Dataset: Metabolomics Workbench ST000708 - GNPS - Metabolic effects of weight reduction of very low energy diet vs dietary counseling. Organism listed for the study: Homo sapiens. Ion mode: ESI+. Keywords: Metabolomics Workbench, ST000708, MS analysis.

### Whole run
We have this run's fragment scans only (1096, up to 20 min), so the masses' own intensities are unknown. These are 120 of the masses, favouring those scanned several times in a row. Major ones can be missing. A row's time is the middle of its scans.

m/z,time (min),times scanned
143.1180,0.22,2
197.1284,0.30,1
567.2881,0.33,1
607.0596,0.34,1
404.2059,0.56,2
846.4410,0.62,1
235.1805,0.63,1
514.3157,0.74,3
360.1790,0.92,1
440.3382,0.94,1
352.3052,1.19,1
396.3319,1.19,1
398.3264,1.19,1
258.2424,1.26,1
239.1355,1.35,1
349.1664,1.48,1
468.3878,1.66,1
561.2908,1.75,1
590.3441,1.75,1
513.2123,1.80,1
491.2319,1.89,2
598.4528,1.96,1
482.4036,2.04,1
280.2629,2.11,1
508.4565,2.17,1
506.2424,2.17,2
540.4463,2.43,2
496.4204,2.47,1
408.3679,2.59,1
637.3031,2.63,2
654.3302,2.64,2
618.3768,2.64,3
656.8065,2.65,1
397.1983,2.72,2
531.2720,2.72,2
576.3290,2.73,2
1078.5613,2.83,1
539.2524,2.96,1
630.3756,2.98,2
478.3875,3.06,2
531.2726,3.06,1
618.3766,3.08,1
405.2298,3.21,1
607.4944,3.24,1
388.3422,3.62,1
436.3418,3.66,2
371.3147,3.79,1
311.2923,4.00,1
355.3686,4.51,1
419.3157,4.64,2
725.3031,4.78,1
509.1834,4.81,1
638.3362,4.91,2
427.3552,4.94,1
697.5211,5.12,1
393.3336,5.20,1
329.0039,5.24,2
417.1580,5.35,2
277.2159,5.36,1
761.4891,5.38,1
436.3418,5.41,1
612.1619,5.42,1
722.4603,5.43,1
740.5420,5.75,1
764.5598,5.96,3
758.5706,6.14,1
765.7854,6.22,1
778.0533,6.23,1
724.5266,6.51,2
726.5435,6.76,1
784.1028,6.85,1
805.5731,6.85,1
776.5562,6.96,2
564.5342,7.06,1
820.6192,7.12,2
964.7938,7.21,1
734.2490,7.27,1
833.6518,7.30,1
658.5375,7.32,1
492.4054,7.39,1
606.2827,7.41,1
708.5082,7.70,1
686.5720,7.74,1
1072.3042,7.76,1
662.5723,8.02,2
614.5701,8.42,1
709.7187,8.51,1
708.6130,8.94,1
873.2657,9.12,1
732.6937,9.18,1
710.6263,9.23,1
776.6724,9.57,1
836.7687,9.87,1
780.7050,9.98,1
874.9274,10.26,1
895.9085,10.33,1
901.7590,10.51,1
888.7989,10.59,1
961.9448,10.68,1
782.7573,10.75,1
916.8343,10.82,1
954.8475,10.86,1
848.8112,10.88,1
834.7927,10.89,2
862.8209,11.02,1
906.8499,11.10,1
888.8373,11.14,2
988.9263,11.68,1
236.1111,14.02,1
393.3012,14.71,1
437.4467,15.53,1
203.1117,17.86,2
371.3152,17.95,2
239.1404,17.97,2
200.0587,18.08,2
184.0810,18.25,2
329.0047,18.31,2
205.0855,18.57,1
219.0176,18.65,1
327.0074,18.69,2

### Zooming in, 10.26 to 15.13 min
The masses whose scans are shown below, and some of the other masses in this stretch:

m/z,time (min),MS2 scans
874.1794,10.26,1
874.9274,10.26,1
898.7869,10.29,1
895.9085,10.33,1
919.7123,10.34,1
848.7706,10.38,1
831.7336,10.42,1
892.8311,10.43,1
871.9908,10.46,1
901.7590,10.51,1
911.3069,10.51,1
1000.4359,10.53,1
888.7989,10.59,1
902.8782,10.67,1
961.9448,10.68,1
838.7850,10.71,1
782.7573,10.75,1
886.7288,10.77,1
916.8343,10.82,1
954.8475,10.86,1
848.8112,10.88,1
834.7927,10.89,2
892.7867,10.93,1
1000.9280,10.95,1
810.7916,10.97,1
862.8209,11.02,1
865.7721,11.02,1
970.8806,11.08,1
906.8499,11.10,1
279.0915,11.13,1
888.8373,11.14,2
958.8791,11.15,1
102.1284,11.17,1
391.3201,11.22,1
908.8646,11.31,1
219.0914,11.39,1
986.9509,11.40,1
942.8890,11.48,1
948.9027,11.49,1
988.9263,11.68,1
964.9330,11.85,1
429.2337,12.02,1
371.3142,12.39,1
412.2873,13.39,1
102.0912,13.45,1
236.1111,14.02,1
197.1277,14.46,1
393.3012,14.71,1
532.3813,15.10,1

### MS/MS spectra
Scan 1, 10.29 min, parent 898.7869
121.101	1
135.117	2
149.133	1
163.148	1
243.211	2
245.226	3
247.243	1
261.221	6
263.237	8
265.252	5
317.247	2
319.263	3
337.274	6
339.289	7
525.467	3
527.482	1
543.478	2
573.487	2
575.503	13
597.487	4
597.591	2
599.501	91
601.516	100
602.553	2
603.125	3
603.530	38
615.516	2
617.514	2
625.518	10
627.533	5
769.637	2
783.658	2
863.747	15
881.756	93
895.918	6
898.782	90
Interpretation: [M+NH4]+ of TG 54:5, C57H100O6 (rule-based lipid annotation). Sum composition; the individual chains are not resolved.
Annotated peaks: 261.221 C18H29O+; 263.237 C18H31O+; 265.252 C18H33O+; 337.274 C21H37O3+; 339.289 C21H39O3+; 575.503 C37H67O4+; 597.487 C39H65O4+; 599.501 C39H67O4+; 601.516 C39H69O4+; 625.518 C41H69O4+; 627.533 C41H71O4+; 863.747 C57H99O5+; 881.756 C57H101O6+; 898.782 C57H104NO6+ (precursor)

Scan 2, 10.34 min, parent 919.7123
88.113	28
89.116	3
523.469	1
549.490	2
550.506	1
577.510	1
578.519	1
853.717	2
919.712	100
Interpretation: Comes out with scan 1, and together they fit one molecule, C57H100O6, as [M+NH4]+ there and [M+K]+ here. So this ion is probably C57H100KO6+.

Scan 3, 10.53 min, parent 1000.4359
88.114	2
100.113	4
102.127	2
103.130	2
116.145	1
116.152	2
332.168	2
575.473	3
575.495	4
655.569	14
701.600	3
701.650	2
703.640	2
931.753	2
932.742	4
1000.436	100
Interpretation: Fragments with one fitting formula: 102.127 C6H16N+, 100.113 C6H14N+.

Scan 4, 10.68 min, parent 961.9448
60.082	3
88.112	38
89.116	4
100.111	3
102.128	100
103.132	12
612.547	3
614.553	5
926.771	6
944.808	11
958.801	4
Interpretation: Fragments with one fitting formula: 102.128 C6H16N+, 88.112 C5H14N+.

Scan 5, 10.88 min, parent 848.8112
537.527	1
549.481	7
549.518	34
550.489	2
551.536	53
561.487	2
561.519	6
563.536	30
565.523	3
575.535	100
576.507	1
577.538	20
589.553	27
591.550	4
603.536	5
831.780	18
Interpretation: Best ion formula, uncertain: C54H106NO5+. A better scan would help confirm this.

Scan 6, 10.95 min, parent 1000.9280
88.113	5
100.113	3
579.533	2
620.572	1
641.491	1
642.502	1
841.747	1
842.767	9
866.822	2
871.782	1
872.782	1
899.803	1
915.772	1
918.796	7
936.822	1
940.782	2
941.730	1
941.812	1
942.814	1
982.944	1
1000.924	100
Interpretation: Fragments with one fitting formula: 100.113 C6H14N+, 88.113 C5H14N+.

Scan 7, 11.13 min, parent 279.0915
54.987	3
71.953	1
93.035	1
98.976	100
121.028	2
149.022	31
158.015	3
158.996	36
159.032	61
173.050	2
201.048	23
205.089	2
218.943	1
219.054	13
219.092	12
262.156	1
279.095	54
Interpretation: Likely metal adduct ion. (p = 0.56)

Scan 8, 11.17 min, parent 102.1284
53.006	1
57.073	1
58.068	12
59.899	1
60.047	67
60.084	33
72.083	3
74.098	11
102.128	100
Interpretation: Likely formula C6H15N ([M+H]+, ion C6H16N+).

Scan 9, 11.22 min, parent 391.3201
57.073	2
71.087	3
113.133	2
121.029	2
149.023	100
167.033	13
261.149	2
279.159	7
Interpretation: Likely formula C25H42O3 ([M+H]+, ion C25H43O3+).

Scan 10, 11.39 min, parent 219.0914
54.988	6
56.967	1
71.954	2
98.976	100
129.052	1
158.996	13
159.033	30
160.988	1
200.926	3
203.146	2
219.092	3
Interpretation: Likely metal adduct ion. (p = 0.71)

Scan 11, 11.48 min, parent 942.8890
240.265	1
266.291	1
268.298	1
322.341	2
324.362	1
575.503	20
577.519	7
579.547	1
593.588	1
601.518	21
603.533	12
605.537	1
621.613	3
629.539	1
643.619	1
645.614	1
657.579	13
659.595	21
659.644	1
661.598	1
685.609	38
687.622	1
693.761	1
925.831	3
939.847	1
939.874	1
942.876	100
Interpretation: Likely formula C61H112O5 ([M+NH4]+, ion C61H116NO5+). (p = 0.90). Likely class: Glycerolipids.
Annotated peaks: 575.503 C37H67O4+; 577.519 C37H69O4+; 601.518 C39H69O4+; 603.533 C39H71O4+; 657.579 C43H77O4+; 659.595 C43H79O4+; 685.609 C45H81O4+; 942.876 C61H116NO5+ (precursor)

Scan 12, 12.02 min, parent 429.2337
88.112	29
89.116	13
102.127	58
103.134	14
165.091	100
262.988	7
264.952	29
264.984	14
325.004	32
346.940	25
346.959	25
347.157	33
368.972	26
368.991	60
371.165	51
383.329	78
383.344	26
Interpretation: Fragments with one fitting formula: 102.127 C6H16N+, 88.112 C5H14N+.

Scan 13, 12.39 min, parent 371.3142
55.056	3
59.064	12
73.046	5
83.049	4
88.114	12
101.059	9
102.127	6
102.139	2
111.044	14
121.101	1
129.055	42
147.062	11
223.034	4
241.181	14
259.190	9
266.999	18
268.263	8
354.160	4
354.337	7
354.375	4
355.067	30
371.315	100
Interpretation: Likely formula C22H42O4 ([M+H]+, ion C22H43O4+).

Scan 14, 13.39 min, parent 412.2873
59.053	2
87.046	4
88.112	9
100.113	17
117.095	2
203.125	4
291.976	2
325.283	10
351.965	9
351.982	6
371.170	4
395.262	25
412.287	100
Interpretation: Neutral losses: NH3 to 395.262. Fragments with one fitting formula: 100.113 C6H14N+, 88.112 C5H14N+.

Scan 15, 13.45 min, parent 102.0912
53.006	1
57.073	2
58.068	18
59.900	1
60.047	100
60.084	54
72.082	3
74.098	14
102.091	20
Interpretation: Best ion formula, uncertain: C5H12NO+.

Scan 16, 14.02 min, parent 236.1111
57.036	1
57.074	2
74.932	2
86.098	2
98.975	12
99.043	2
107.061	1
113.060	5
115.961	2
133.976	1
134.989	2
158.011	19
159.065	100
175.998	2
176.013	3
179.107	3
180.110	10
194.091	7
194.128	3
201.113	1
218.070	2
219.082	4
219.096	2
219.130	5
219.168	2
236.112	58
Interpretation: [M+NH4]+ of C9H14O6; probably triacetin, CC(=O)OCC(COC(C)=O)OC(C)=O or a near isomer. (p = 0.78).
Possible structures for C9H14O6 [M+NH4]+ (probability): 40% triacetin, CC(=O)OCC(COC(C)=O)OC(C)=O; 60% other
Annotated peaks: 113.060 C6H9O2+; 159.065 C7H11O4+; 236.112 C9H18NO6+ (precursor)

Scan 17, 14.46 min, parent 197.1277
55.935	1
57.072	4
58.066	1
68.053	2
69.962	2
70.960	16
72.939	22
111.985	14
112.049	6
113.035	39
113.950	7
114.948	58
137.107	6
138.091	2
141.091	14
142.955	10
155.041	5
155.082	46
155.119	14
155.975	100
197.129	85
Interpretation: Best ion formula, uncertain: C10H17N2O2+. The call may need more than this one scan.

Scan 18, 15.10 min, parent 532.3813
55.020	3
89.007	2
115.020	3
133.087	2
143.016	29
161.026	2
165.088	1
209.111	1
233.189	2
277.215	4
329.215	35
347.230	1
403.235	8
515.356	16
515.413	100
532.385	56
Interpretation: Best ion formula, uncertain: C28H54NO8+.

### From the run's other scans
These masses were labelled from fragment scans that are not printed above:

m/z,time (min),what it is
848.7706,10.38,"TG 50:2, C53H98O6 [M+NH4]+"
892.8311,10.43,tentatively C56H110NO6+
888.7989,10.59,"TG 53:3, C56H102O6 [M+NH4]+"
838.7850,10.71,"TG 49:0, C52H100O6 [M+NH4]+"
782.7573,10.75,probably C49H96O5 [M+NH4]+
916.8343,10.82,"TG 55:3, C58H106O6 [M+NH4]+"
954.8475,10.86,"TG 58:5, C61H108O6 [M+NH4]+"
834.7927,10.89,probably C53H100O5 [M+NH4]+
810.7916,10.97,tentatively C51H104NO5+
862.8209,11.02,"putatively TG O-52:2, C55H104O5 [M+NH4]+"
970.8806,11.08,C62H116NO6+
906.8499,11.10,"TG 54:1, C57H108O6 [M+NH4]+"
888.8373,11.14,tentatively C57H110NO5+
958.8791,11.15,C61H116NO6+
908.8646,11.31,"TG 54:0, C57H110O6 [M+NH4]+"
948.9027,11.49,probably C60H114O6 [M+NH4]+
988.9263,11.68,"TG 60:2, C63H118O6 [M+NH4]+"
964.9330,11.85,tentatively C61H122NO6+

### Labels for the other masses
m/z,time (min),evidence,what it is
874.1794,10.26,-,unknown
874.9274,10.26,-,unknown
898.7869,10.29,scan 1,"TG 54:5, C57H100O6 [M+NH4]+"
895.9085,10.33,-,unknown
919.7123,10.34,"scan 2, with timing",probably [M+K]+ of the molecule that gives 898.7869 (TG 54:5)
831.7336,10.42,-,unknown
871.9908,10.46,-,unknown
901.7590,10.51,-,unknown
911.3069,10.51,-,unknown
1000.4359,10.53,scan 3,unknown
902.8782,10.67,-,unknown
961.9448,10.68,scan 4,unknown
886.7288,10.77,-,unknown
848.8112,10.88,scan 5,tentatively C54H106NO5+
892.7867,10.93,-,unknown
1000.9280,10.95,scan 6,unknown
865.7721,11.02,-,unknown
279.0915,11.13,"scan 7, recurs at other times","probably a metal adduct ion (perhaps background, or a peak's tail)"
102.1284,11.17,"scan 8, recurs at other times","probably C6H15N [M+H]+ (perhaps background, or a peak's tail)"
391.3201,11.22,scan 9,probably C25H42O3 [M+H]+
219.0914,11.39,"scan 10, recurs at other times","probably a metal adduct ion (perhaps background, or a peak's tail)"
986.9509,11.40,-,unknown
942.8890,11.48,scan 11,probably C61H112O5 [M+NH4]+
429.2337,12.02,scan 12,unknown
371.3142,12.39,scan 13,probably C22H42O4 [M+H]+
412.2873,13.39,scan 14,unknown
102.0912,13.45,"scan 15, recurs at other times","tentatively C5H12NO+ (perhaps background, or a peak's tail)"
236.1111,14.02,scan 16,"likely triacetin or an isomer, C9H14O6 [M+NH4]+"
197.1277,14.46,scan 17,tentatively C10H17N2O2+
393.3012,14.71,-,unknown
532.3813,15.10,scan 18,tentatively C28H54NO8+

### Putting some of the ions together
- At 10.29 min, 2 masses probably come from one molecule, TG 54:5 (C57H100O6): 898.7869 [M+NH4]+ and 919.7123 [M+K]+.